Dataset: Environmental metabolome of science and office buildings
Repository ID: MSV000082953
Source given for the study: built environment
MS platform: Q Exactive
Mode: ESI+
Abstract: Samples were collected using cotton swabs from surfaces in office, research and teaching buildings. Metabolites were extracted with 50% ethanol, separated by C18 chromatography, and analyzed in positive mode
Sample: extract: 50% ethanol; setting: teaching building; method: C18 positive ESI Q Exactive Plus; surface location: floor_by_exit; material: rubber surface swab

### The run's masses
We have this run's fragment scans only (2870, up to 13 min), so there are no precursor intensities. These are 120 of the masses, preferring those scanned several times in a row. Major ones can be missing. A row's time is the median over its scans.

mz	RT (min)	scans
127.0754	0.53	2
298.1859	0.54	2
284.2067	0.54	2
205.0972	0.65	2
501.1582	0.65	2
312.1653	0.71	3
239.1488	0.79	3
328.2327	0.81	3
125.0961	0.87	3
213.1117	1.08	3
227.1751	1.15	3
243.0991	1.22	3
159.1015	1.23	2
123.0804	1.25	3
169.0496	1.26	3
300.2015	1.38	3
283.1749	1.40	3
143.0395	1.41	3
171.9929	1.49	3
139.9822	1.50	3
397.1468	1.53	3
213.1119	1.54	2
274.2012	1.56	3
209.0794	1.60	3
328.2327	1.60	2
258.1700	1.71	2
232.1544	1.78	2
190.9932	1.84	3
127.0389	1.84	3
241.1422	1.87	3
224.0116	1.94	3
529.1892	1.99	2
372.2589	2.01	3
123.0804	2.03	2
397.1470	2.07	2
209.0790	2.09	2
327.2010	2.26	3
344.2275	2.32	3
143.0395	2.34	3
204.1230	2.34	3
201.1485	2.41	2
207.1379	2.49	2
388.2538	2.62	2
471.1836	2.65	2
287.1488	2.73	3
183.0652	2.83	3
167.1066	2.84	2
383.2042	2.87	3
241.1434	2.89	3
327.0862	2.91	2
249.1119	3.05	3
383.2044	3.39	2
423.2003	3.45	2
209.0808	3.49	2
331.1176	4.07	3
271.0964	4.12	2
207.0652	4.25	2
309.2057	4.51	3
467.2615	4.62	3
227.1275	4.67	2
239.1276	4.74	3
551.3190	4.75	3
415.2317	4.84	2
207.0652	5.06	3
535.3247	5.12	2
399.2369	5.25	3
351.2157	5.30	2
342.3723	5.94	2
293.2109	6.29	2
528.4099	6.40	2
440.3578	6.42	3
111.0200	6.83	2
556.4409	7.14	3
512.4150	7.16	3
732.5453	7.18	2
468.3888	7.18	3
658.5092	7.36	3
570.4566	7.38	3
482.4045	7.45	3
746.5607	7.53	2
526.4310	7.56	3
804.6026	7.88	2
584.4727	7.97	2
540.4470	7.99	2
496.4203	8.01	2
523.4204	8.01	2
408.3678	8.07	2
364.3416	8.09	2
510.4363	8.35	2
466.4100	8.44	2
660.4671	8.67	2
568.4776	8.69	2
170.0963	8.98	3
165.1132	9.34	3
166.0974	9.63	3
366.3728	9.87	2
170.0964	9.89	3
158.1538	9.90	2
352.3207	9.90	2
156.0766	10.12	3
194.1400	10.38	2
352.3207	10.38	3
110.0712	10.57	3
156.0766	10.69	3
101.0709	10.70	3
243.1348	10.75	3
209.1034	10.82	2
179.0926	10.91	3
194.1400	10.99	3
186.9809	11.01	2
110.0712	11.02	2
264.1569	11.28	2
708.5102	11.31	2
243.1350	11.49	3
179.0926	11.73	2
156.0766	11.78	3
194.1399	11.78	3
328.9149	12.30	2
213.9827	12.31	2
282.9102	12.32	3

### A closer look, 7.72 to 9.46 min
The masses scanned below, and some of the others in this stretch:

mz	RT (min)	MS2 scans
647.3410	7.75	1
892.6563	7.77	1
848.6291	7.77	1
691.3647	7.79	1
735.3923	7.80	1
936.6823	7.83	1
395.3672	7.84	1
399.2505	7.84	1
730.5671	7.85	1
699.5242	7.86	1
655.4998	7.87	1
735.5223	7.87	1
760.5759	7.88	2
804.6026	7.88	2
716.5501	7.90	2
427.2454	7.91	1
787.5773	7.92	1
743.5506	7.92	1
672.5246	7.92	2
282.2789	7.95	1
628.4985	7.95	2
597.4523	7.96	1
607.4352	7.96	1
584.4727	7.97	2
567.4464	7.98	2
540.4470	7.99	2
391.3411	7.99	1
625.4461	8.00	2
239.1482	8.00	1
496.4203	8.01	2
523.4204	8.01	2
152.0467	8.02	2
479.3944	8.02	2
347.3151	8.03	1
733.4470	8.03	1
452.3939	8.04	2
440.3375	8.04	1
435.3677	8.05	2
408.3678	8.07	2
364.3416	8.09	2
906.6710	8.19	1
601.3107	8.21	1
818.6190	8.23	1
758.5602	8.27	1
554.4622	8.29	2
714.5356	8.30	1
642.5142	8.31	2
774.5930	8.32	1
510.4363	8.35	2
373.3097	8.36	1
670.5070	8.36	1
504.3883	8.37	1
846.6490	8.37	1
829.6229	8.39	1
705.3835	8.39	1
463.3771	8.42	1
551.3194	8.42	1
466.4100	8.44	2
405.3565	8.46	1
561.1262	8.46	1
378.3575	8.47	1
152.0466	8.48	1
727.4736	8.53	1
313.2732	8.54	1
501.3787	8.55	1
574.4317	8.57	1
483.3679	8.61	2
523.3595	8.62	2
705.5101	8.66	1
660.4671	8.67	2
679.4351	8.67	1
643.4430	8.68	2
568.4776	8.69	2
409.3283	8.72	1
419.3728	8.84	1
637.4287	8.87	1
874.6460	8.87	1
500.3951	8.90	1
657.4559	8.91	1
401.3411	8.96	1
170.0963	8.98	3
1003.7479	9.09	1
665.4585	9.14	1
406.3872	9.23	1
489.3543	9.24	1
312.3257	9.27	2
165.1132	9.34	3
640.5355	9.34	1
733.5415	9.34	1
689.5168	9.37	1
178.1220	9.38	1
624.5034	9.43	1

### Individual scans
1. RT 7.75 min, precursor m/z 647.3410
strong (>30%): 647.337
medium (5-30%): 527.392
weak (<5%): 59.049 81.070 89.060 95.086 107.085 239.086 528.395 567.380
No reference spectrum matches. Formula: undetermined. By mass alone: 107.085 C8H11+, 95.086 C7H11+, 89.060 C4H9O2+, 81.070 C6H9+, 59.049 C3H7O+.

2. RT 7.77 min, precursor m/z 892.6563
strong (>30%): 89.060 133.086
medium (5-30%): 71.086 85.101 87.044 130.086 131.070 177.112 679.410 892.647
Tentatively CCCCCCCCCCCCCCOCCOCCOCCOCCOCCOCCOCCOCCOCCOCCOCCOCCOCCOCCOCCO or a related isomer (C44H90O16, [M+NH4]+).
Chance of each structure for C44H90O16 [M+NH4]+: 33% CCCCCCCCCCCCCCOCCOCCOCCOCCOCCOCCOCCOCCOCCOCCOCCOCCOCCOCCOCCO | 67% something else
Peak assignments: 71.086 C5H11+ | 85.101 C6H13+ | 87.044 C4H7O2+ | 89.060 C4H9O2+ | 131.070 C6H11O3+ | 133.086 C6H13O3+ | 177.112 C8H17O4+ | 679.410 C30H63O16+ | 892.647 C44H94NO16+ precursor

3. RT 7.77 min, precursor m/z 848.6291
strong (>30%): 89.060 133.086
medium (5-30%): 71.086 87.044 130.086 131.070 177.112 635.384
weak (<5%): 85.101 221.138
Ion formula probably C42H90NO15+.
Chance of each structure for C42H86O15 [M+NH4]+: 46% CCCCCCCCCCCCCCOCCOCCOCCOCCOCCOCCOCCOCCOCCOCCOCCOCCOCCOCCO | 54% something else
Peak assignments: 71.086 C5H11+ | 85.101 C6H13+ | 87.044 C4H7O2+ | 89.060 C4H9O2+ | 131.070 C6H11O3+ | 133.086 C6H13O3+ | 177.112 C8H17O4+ | 221.138 C10H21O5+ | 635.384 C28H59O15+

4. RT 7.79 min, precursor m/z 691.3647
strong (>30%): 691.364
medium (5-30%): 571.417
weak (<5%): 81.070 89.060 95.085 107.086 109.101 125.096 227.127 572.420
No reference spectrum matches. Formula: undetermined. By mass alone: 125.096 C8H13O+, 109.101 C8H13+, 107.086 C8H11+, 95.085 C7H11+, 89.060 C4H9O2+, 81.070 C6H9+.

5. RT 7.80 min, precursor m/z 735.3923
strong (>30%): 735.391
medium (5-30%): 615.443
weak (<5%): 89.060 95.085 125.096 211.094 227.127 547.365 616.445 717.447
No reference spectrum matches. Formula: undetermined. By mass alone: 125.096 C8H13O+, 95.085 C7H11+, 89.060 C4H9O2+.

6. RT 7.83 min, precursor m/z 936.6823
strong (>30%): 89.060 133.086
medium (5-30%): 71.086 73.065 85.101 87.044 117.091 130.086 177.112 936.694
Tentatively CCCCCCCCCCCCCCOCCOCCOCCOCCOCCOCCOCCOCCOCCOCCOCCOCCOCCOCCOCCOCCO or a related isomer (C46H94O17, [M+NH4]+). Class: Organooxygen compounds.
Chance of each structure for C46H94O17 [M+NH4]+: 41% CCCCCCCCCCCCCCOCCOCCOCCOCCOCCOCCOCCOCCOCCOCCOCCOCCOCCOCCOCCOCCO | 59% something else
Peak assignments: 71.086 C5H11+ | 73.065 C4H9O+ | 85.101 C6H13+ | 87.044 C4H7O2+ | 89.060 C4H9O2+ | 117.091 C6H13O2+ | 133.086 C6H13O3+ | 177.112 C8H17O4+

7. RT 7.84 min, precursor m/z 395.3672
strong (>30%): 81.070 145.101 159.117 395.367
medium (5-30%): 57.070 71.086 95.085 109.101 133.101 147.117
C29H47+; most likely C29H50O2 as [M+H-2H2O]+. No structure assigned. Class: Steroids and steroid derivatives.
Peak assignments: 57.070 C4H9+ | 71.086 C5H11+ | 81.070 C6H9+ | 95.085 C7H11+ | 109.101 C8H13+ | 133.101 C10H13+ | 145.101 C11H13+ | 147.117 C11H15+ | 159.117 C12H15+ | 395.367 C29H47+ precursor

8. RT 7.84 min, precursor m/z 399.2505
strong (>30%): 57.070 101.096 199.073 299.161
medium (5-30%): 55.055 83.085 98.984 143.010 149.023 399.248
[M+H]+ of C18H39O7P, probably Tri(butoxyethyl)phosphate, CCCCOCCOP(=O)(OCCOCCCC)OCCOCCCC. Class: Organic phosphoric acids and derivatives.
Chance of each structure for C18H39O7P [M+H]+: 78% Tri(butoxyethyl)phosphate, CCCCOCCOP(=O)(OCCOCCCC)OCCOCCCC | 22% something else
Peak assignments: 55.055 C4H7+ | 57.070 C4H9+ | 83.085 C6H11+ | 98.984 H4O4P+ | 101.096 C6H13O+ | 143.010 C2H8O5P+ | 199.073 C6H16O5P+ | 299.161 C12H28O6P+ (loss of C6H12O) | 399.248 C18H40O7P+ precursor

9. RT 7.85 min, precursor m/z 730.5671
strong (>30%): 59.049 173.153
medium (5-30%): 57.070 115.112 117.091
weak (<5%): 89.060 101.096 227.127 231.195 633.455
C37H80NO12+; most likely C37H76O12 as [M+NH4]+. No structure assigned. Class: Organooxygen compounds.
Chance of each structure for C37H76O12 [M+NH4]+: 20% CCCCOCC(C)OCC(C)OCC(C)OCC(C)OCC(C)OCC(C)OCC(C)OCC(C)OCC(C)OCC(C)OCC(C)O | 11% CCCCOC(C)COC(C)COC(C)COC(C)COC(C)COC(C)COC(C)COC(C)COC(C)COC(C)COC(C)CO | 69% something else
Peak assignments: 57.070 C4H9+ | 59.049 C3H7O+ | 115.112 C7H15O+ | 117.091 C6H13O2+ | 173.153 C10H21O2+ | 231.195 C13H27O3+

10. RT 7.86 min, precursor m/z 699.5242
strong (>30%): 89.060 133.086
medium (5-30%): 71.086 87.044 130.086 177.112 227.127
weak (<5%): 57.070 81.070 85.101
Tentatively CCCCCCCCCCCCCCOCCOCCOCCOCCOCCOCCOCCOCCOCCOCCOCCO or a related isomer (C36H74O12, [M+H]+). Class: Organooxygen compounds.
Peak assignments: 57.070 C4H9+ | 71.086 C5H11+ | 85.101 C6H13+ | 87.044 C4H7O2+ | 89.060 C4H9O2+ | 133.086 C6H13O3+ | 177.112 C8H17O4+ | 227.127 C12H19O4+

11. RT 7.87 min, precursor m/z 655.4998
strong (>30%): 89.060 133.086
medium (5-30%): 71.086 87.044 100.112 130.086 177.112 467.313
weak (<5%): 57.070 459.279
Tentatively CCCCCCCCCCCCCCOCCOCCOCCOCCOCCOCCOCCOCCOCCOCCO or a related isomer (C34H70O11, [M+H]+). Class: Organooxygen compounds.
Peak assignments: 57.070 C4H9+ | 71.086 C5H11+ | 87.044 C4H7O2+ | 89.060 C4H9O2+ | 133.086 C6H13O3+ | 177.112 C8H17O4+ | 459.279 C20H43O11+ (loss of C14H28)

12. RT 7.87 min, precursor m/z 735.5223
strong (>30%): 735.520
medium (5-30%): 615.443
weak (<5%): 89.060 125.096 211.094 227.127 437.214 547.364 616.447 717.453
Appears at about the same time as scan 9, and together they fit one molecule, C37H76O12, as [M+NH4]+ there and [M+Na]+ here. So this ion is probably C37H76NaO12+.
Chance of each structure for C37H76O12 [M+Na]+: 16% CCCCCCCCCCCCCCCOCCOCCOCCOCCOCCOCCOCCOCCOCCOCCOCCO | 84% something else
Peak assignments: 89.060 C4H9O2+ | 125.096 C8H13O+ | 227.127 C12H19O4+ | 615.443 C32H64NaO9+ (loss of C5H12O3) | 735.520 C37H76NaO12+ precursor

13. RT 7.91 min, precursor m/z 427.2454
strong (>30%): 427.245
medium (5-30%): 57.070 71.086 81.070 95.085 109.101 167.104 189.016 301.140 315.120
C24H36NaO5+; most likely C24H36O5 as [M+Na]+. No structure assigned.
Peak assignments: 57.070 C4H9+ | 71.086 C5H11+ | 81.070 C6H9+ | 95.085 C7H11+ | 109.101 C8H13+ | 167.104 C8H16NaO2+ | 189.016 C8H6NaO4+ | 301.140 C16H22NaO4+ (loss of C8H14O) | 315.120 C16H20NaO5+ (loss of C8H16) | 427.245 C24H36NaO5+ precursor

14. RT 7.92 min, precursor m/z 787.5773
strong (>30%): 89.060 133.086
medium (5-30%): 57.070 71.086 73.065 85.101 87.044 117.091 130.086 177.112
Tentatively CCCCCCCCCCCCCCOCCOCCOCCOCCOCCOCCOCCOCCOCCOCCOCCOCCOCCO or a related isomer (C40H82O14, [M+H]+).
Chance of each structure for C40H82O14 [M+H]+: 41% CCCCCCCCCCCCCCOCCOCCOCCOCCOCCOCCOCCOCCOCCOCCOCCOCCOCCO | 59% something else
Peak assignments: 57.070 C4H9+ | 71.086 C5H11+ | 73.065 C4H9O+ | 85.101 C6H13+ | 87.044 C4H7O2+ | 89.060 C4H9O2+ | 117.091 C6H13O2+ | 133.086 C6H13O3+ | 177.112 C8H17O4+

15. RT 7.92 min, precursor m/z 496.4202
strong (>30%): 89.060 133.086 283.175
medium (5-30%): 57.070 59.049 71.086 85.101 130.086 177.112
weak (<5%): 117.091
C26H58NO7+; most likely C26H54O7 as [M+NH4]+. No structure assigned.
Peak assignments: 57.070 C4H9+ | 59.049 C3H7O+ | 71.086 C5H11+ | 85.101 C6H13+ | 117.091 C6H13O2+ | 283.175 C12H27O7+

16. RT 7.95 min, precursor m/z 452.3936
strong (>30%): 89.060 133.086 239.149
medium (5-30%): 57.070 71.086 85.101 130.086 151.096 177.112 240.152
Likely CCCCCCCCCCCCCCOCCOCCOCCOCCOCCO or a close isomer (C24H50O6, [M+NH4]+). Class: Organooxygen compounds.
Peak assignments: 57.070 C4H9+ | 71.086 C5H11+ | 85.101 C6H13+ | 151.096 C6H15O4+ | 239.149 C10H23O6+

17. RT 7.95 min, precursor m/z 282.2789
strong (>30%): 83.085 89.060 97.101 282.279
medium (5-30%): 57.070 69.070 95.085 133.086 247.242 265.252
Ion formula C18H36NO+; adduct and structure open. Class: Fatty Acyls.
Peak assignments: 57.070 C4H9+ | 69.070 C5H9+ | 83.085 C6H11+ (loss of C12H25NO) | 95.085 C7H11+ (loss of C11H25NO) | 97.101 C7H13+ (loss of C11H23NO) | 247.242 C18H31+ (loss of H2O + NH3) | 265.252 C18H33O+ (loss of NH3) | 282.279 C18H36NO+ precursor

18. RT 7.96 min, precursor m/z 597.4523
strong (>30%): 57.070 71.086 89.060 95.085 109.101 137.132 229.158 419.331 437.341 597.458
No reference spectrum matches. Formula: undetermined. By mass alone: 137.132 C10H17+, 109.101 C8H13+, 95.085 C7H11+, 89.060 C4H9O2+, 71.086 C5H11+, 57.070 C4H9+.

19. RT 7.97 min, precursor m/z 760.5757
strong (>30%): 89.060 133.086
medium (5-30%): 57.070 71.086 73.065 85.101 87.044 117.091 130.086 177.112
Tentatively CCCCCCCCCCCCCCOCCOCCOCCOCCOCCOCCOCCOCCOCCOCCOCCOCCO or a related isomer (C38H78O13, [M+NH4]+). Class: Organooxygen compounds.
Peak assignments: 57.070 C4H9+ | 71.086 C5H11+ | 73.065 C4H9O+ | 85.101 C6H13+ | 87.044 C4H7O2+ | 89.060 C4H9O2+ | 117.091 C6H13O2+ | 133.086 C6H13O3+ | 177.112 C8H17O4+

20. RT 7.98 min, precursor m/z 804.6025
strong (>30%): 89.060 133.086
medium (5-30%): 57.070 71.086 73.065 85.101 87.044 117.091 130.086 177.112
Appears at about the same time as scan 14, and the two masses fit one molecule, C40H82O14, as [M+H]+ there and [M+NH4]+ here. Tentatively CCCCCCCCCCCCCCOCCOCCOCCOCCOCCOCCOCCOCCOCCOCCOCCOCCOCCO or a related isomer (C40H82O14, [M+NH4]+). Class: Organooxygen compounds.
Peak assignments: 57.070 C4H9+ | 71.086 C5H11+ | 73.065 C4H9O+ | 85.101 C6H13+ | 87.044 C4H7O2+ | 89.060 C4H9O2+ | 117.091 C6H13O2+ | 133.086 C6H13O3+ | 177.112 C8H17O4+

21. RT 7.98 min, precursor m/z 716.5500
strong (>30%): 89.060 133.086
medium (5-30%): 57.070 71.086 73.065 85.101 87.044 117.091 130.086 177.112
Comes out with scan 10, and together they fit one molecule, C36H74O12, as [M+H]+ there and [M+NH4]+ here. Tentatively CCCCCCCCCCCCCCOCCOCCOCCOCCOCCOCCOCCOCCOCCOCCOCCO or a related isomer (C36H74O12, [M+NH4]+). Class: Organooxygen compounds.
Peak assignments: 57.070 C4H9+ | 71.086 C5H11+ | 73.065 C4H9O+ | 85.101 C6H13+ | 87.044 C4H7O2+ | 89.060 C4H9O2+ | 117.091 C6H13O2+ | 133.086 C6H13O3+ | 177.112 C8H17O4+

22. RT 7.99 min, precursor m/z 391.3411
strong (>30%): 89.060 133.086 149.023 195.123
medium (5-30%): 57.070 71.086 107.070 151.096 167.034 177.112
Tentatively 2-[2-[2-(2-tetradecoxyethoxy)ethoxy]ethoxy]ethanol, CCCCCCCCCCCCCCOCCOCCOCCOCCO or a related isomer (C22H46O5, [M+H]+). Class: Organooxygen compounds.
Peak assignments: 57.070 C4H9+ | 71.086 C5H11+ | 107.070 C4H11O3+ | 151.096 C6H15O4+ | 195.123 C8H19O5+ (loss of C14H28)

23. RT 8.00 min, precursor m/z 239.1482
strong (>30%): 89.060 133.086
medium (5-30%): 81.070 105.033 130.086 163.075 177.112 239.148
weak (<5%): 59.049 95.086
Likely pentaethylene glycol, OCCOCCOCCOCCOCCO or a close isomer (C10H22O6, [M+H]+). Class: Organooxygen compounds.
Chance of each structure for C10H22O6 [M+H]+: 32% pentaethylene glycol, OCCOCCOCCOCCOCCO | 68% something else
Peak assignments: 59.049 C3H7O+ (loss of C7H16O5) | 81.070 C6H9+ | 89.060 C4H9O2+ (loss of C6H14O4) | 95.086 C7H11+ | 105.033 C7H5O+ | 133.086 C6H13O3+ (loss of C4H10O3) | 177.112 C8H17O4+ (loss of C2H6O2) | 239.148 C10H23O6+ precursor

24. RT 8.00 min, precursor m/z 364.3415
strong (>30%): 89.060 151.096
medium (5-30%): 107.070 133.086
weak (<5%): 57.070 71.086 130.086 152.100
Tentatively 2-[2-(2-tetradecoxyethoxy)ethoxy]ethanol, CCCCCCCCCCCCCCOCCOCCOCCO or a related isomer (C20H42O4, [M+NH4]+). Class: Organooxygen compounds.
Peak assignments: 107.070 C4H11O3+ | 151.096 C6H15O4+

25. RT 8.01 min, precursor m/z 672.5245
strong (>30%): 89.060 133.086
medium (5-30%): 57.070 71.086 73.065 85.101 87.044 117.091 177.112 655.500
Comes out with scan 11, and together they fit one molecule, C34H70O11, as [M+H]+ there and [M+NH4]+ here. Tentatively CCCCCCCCCCCCCCOCCOCCOCCOCCOCCOCCOCCOCCOCCOCCO or a related isomer (C34H70O11, [M+NH4]+). Class: Organooxygen compounds.
Peak assignments: 57.070 C4H9+ | 71.086 C5H11+ | 73.065 C4H9O+ | 85.101 C6H13+ | 87.044 C4H7O2+ | 89.060 C4H9O2+ | 117.091 C6H13O2+ | 133.086 C6H13O3+ | 177.112 C8H17O4+ | 655.500 C34H71O11+ (loss of NH3)

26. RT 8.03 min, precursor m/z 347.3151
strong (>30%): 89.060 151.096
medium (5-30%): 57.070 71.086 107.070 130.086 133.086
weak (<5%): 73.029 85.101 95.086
Comes out with scan 24, and together they fit one molecule, C20H42O4, as [M+NH4]+ there and [M+H]+ here. Likely 2-[2-(2-tetradecoxyethoxy)ethoxy]ethanol, CCCCCCCCCCCCCCOCCOCCOCCO or a close isomer (C20H42O4, [M+H]+). Class: Organooxygen compounds.
Peak assignments: 57.070 C4H9+ | 71.086 C5H11+ | 73.029 C3H5O2+ | 85.101 C6H13+ | 107.070 C4H11O3+ | 151.096 C6H15O4+ (loss of C14H28)

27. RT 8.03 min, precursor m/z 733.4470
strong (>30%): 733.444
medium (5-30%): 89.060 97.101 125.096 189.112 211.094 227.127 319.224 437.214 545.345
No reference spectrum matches. Formula: undetermined. By mass alone: 125.096 C8H13O+, 97.101 C7H13+, 89.060 C4H9O2+.

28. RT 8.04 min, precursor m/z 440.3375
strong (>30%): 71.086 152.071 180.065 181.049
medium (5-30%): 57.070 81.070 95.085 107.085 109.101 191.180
C25H46NO5+; most likely C25H45NO5 as [M+H]+. No structure assigned.
Peak assignments: 57.070 C4H9+ | 71.086 C5H11+ | 81.070 C6H9+ | 95.085 C7H11+ | 107.085 C8H11+ | 109.101 C8H13+ | 152.071 C8H10NO2+ | 180.065 C9H10NO3+ | 181.049 C9H9O4+ | 191.180 C14H23+

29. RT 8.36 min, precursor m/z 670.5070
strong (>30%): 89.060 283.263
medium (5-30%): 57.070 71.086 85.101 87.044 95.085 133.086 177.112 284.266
Likely CCCCCCCCCCCCCCCC(=O)OCCOCCOCCOCCOCCOCCOCCOCCOCCO or a close isomer (C34H68O11, [M+NH4]+). Class: Fatty Acyls.
Peak assignments: 57.070 C4H9+ | 71.086 C5H11+ | 85.101 C6H13+ | 87.044 C4H7O2+ | 89.060 C4H9O2+ | 95.085 C7H11+ | 133.086 C6H13O3+ | 177.112 C8H17O4+ | 283.263 C18H35O2+

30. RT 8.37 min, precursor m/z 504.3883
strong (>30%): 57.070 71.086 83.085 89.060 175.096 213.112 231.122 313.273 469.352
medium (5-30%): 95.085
Ion formula probably C27H54NO7+.
Peak assignments: 57.070 C4H9+ | 71.086 C5H11+ | 83.085 C6H11+ | 95.085 C7H11+ | 175.096 C8H15O4+ | 213.112 C11H17O4+ | 231.122 C11H19O5+ | 313.273 C19H37O3+ (loss of C8H17NO4) | 469.352 C27H49O6+ (loss of H2O + NH3)

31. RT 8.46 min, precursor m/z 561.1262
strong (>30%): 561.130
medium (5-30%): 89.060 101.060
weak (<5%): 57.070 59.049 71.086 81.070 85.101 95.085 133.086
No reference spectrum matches. Formula candidates: C23H29O14S+ 0.23. By mass alone: 133.086 C6H13O3+, 101.060 C5H9O2+, 95.085 C7H11+, 89.060 C4H9O2+, 85.101 C6H13+, 81.070 C6H9+, 71.086 C5H11+, 59.049 C3H7O+, 57.070 C4H9+.

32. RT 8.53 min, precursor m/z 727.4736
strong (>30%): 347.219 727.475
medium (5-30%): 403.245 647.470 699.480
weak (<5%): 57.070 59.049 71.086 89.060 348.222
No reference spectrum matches. Formula: undetermined. Losses from the precursor: CO to 699.480. By mass alone: 89.060 C4H9O2+, 71.086 C5H11+, 59.049 C3H7O+, 57.070 C4H9+.

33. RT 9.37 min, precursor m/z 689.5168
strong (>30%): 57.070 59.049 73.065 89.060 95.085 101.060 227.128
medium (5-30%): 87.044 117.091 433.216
C36H74NaO10+; most likely C36H74O10 as [M+Na]+. No structure assigned. Class: Organooxygen compounds. Another ion of the same compound would help confirm this.
Peak assignments: 57.070 C4H9+ | 59.049 C3H7O+ | 73.065 C4H9O+ | 87.044 C4H7O2+ | 95.085 C7H11+ | 101.060 C5H9O2+ | 117.091 C6H13O2+ | 227.128 C12H19O4+

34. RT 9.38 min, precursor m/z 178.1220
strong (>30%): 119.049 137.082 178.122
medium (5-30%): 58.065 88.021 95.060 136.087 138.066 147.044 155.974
C11H16NO+; most likely C11H16NO as [M]+. No structure assigned.

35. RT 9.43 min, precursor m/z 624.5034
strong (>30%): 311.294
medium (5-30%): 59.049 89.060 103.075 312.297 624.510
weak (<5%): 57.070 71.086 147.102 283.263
Tentatively CCCCCCCCCCCCCCCCCC(=O)OCCOCCOCCOCCOCCOCCOCCOC or a related isomer (C33H66O9, [M+NH4]+). Class: Fatty Acyls.
Peak assignments: 59.049 C3H7O+ | 71.086 C5H11+ | 103.075 C5H11O2+ | 311.294 C20H39O2+ | 624.510 C33H70NO9+ precursor

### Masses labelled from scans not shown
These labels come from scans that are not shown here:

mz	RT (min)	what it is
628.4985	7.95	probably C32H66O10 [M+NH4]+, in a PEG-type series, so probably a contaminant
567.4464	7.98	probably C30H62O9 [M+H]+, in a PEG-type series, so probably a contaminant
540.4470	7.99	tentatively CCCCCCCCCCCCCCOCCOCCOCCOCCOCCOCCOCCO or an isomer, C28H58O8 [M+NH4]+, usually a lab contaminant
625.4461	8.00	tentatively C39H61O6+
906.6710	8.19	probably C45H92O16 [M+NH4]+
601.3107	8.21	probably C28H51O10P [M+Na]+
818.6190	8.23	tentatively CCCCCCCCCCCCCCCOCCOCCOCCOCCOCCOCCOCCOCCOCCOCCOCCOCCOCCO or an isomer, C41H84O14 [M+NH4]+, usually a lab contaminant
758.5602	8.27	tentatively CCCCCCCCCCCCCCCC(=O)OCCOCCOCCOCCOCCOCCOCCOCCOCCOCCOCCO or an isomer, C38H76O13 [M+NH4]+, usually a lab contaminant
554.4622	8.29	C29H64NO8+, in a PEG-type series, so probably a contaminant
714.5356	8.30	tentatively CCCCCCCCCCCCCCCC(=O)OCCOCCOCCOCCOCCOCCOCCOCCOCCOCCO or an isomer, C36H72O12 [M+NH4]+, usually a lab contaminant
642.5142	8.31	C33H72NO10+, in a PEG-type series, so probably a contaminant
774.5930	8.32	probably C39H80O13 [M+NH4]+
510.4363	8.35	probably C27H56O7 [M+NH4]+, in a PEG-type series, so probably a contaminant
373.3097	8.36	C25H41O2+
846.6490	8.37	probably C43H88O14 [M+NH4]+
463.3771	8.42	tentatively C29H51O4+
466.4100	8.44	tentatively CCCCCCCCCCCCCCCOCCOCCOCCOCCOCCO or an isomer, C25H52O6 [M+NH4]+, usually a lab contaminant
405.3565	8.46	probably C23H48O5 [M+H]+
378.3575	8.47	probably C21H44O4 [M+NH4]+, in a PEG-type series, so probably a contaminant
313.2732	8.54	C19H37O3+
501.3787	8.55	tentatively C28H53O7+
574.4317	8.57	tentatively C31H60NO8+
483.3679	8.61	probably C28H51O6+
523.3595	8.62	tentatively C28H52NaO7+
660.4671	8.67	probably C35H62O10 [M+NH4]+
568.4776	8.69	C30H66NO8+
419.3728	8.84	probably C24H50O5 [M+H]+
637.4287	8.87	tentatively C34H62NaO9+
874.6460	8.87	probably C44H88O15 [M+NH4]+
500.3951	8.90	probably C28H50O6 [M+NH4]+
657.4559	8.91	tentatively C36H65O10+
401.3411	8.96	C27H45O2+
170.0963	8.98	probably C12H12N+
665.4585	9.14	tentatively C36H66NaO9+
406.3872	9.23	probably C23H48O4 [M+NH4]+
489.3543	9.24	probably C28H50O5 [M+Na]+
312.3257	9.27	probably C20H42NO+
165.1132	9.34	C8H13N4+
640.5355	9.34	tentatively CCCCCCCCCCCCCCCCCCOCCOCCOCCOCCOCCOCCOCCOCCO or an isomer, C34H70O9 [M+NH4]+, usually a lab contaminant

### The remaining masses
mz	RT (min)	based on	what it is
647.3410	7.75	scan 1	unassigned
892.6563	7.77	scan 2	tentatively CCCCCCCCCCCCCCOCCOCCOCCOCCOCCOCCOCCOCCOCCOCCOCCOCCOCCOCCOCCO or an isomer, C44H90O16 [M+NH4]+, usually a lab contaminant
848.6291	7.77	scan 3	tentatively C42H90NO15+, in a PEG-type series, so probably a contaminant
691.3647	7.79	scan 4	unassigned
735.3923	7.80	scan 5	unassigned
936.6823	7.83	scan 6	tentatively CCCCCCCCCCCCCCOCCOCCOCCOCCOCCOCCOCCOCCOCCOCCOCCOCCOCCOCCOCCOCCO or an isomer, C46H94O17 [M+NH4]+, usually a lab contaminant
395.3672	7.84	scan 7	probably C29H50O2 [M+H-2H2O]+
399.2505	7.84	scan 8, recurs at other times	likely Tri(butoxyethyl)phosphate, C18H39O7P [M+H]+, usually a lab contaminant (perhaps background, or a peak's tail)
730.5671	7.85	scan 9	probably C37H76O12 [M+NH4]+
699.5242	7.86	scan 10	tentatively CCCCCCCCCCCCCCOCCOCCOCCOCCOCCOCCOCCOCCOCCOCCOCCO or an isomer, C36H74O12 [M+H]+, usually a lab contaminant
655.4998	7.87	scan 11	tentatively CCCCCCCCCCCCCCOCCOCCOCCOCCOCCOCCOCCOCCOCCOCCO or an isomer, C34H70O11 [M+H]+, usually a lab contaminant
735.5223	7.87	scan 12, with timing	probably [M+Na]+ of the molecule that gives 730.5671 (C37H76O12)
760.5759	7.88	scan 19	tentatively CCCCCCCCCCCCCCOCCOCCOCCOCCOCCOCCOCCOCCOCCOCCOCCOCCO or an isomer, C38H78O13 [M+NH4]+, usually a lab contaminant
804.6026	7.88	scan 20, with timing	probably [M+NH4]+ of the molecule that gives 787.5773 (C40H82O14), usually a lab contaminant
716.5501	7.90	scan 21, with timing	probably [M+NH4]+ of the molecule that gives 699.5242 (C36H74O12), usually a lab contaminant
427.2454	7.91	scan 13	probably C24H36O5 [M+Na]+
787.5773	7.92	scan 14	tentatively CCCCCCCCCCCCCCOCCOCCOCCOCCOCCOCCOCCOCCOCCOCCOCCOCCOCCO or an isomer, C40H82O14 [M+H]+, usually a lab contaminant
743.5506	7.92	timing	probably [M+H]+ of the molecule that gives 760.5759 (C38H78O13), usually a lab contaminant
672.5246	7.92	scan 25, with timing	probably [M+NH4]+ of the molecule that gives 655.4998 (C34H70O11), usually a lab contaminant
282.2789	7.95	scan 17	C18H36NO+
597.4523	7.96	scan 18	unassigned
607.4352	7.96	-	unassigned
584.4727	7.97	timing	probably [M+NH4]+ of the molecule that gives 567.4464 (C30H62O9), in a PEG-type series, so probably a contaminant
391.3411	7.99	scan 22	tentatively 2-[2-[2-(2-tetradecoxyethoxy)ethoxy]ethoxy]ethanol or an isomer, C22H46O5 [M+H]+, usually a lab contaminant
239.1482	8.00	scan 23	likely pentaethylene glycol or an isomer, C10H22O6 [M+H]+, usually a lab contaminant
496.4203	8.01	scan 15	probably C26H54O7 [M+NH4]+, in a PEG-type series, so probably a contaminant
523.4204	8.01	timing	probably [M+H]+ of the molecule that gives 540.4470 (tentatively CCCCCCCCCCCCCCOCCOCCOCCOCCOCCOCCOCCO or an isomer), usually a lab contaminant
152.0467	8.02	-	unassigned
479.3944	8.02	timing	probably [M+H]+ of the molecule that gives 496.4203 (C26H54O7), in a PEG-type series, so probably a contaminant
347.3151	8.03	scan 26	likely 2-[2-(2-tetradecoxyethoxy)ethoxy]ethanol or an isomer, C20H42O4 [M+H]+, usually a lab contaminant
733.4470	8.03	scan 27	unassigned
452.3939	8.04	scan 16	likely CCCCCCCCCCCCCCOCCOCCOCCOCCOCCO or an isomer, C24H50O6 [M+NH4]+, usually a lab contaminant
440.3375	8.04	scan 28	probably C25H45NO5 [M+H]+
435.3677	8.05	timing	probably [M+H]+ of the molecule that gives 452.3939 (likely CCCCCCCCCCCCCCOCCOCCOCCOCCOCCO or an isomer), usually a lab contaminant
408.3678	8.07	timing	probably [M+NH4]+ of the molecule that gives 391.3411 (C22H46O5), usually a lab contaminant
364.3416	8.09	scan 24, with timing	probably [M+NH4]+ of the molecule that gives 347.3151 (likely 2-[2-(2-tetradecoxyethoxy)ethoxy]ethanol or an isomer), usually a lab contaminant
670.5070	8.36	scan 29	likely CCCCCCCCCCCCCCCC(=O)OCCOCCOCCOCCOCCOCCOCCOCCOCCO or an isomer, C34H68O11 [M+NH4]+, usually a lab contaminant
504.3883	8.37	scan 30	tentatively C27H54NO7+
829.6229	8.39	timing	probably [M+H]+ of the molecule that gives 846.6490 (C43H88O14)
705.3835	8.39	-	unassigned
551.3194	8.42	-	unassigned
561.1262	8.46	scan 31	unassigned
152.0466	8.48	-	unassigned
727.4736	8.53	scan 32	unassigned
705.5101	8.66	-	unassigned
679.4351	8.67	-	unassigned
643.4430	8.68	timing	probably [M+H]+ of the molecule that gives 660.4671 (C35H62O10)
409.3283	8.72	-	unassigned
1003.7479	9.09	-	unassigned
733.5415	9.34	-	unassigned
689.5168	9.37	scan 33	probably C36H74O10 [M+Na]+
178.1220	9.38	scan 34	probably C11H16NO [M]+
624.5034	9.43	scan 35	tentatively CCCCCCCCCCCCCCCCCC(=O)OCCOCCOCCOCCOCCOCCOCCOC or an isomer, C33H66O9 [M+NH4]+, usually a lab contaminant

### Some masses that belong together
- At 7.85 min, 2 masses probably come from one molecule, C37H76O12: 730.5671 [M+NH4]+ and 735.5223 [M+Na]+.
- At 7.86 min, 2 masses probably come from one molecule, tentatively CCCCCCCCCCCCCCOCCOCCOCCOCCOCCOCCOCCOCCOCCOCCOCCO or an isomer (C36H74O12), usually a lab contaminant: 699.5242 [M+H]+ and 716.5501 [M+NH4]+.
- At 7.87 min, 2 masses probably come from one molecule, tentatively CCCCCCCCCCCCCCOCCOCCOCCOCCOCCOCCOCCOCCOCCOCCO or an isomer (C34H70O11), usually a lab contaminant: 655.4998 [M+H]+ and 672.5246 [M+NH4]+.
- At 7.88 min, 2 masses probably come from one molecule, tentatively CCCCCCCCCCCCCCOCCOCCOCCOCCOCCOCCOCCOCCOCCOCCOCCOCCO or an isomer (C38H78O13), usually a lab contaminant: 760.5759 [M+NH4]+ and 743.5506 [M+H]+.
- At 7.92 min, 2 masses probably come from one molecule, tentatively CCCCCCCCCCCCCCOCCOCCOCCOCCOCCOCCOCCOCCOCCOCCOCCOCCOCCO or an isomer (C40H82O14), usually a lab contaminant: 787.5773 [M+H]+ and 804.6026 [M+NH4]+.
- At 7.98 min, 2 masses probably come from one molecule, C30H62O9, in a PEG-type series, so probably a contaminant: 567.4464 [M+H]+ and 584.4727 [M+NH4]+.
- At 7.99 min, 2 masses probably come from one molecule, tentatively CCCCCCCCCCCCCCOCCOCCOCCOCCOCCOCCOCCO or an isomer (C28H58O8), usually a lab contaminant: 540.4470 [M+NH4]+ and 523.4204 [M+H]+.
- At 7.99 min, 2 masses probably come from one molecule, tentatively 2-[2-[2-(2-tetradecoxyethoxy)ethoxy]ethoxy]ethanol or an isomer (C22H46O5), usually a lab contaminant: 391.3411 [M+H]+ and 408.3678 [M+NH4]+.
- At 8.01 min, 2 masses probably come from one molecule, C26H54O7, in a PEG-type series, so probably a contaminant: 496.4203 [M+NH4]+ and 479.3944 [M+H]+.
- At 8.03 min, 2 masses probably come from one molecule, likely 2-[2-(2-tetradecoxyethoxy)ethoxy]ethanol or an isomer (C20H42O4), usually a lab contaminant: 347.3151 [M+H]+ and 364.3416 [M+NH4]+.
- At 8.04 min, 2 masses probably come from one molecule, likely CCCCCCCCCCCCCCOCCOCCOCCOCCOCCO or an isomer (C24H50O6), usually a lab contaminant: 452.3939 [M+NH4]+ and 435.3677 [M+H]+.
- At 8.37 min, 2 masses probably come from one molecule, C43H88O14: 846.6490 [M+NH4]+ and 829.6229 [M+H]+.
- At 8.67 min, 2 masses probably come from one molecule, C35H62O10: 660.4671 [M+NH4]+ and 643.4430 [M+H]+.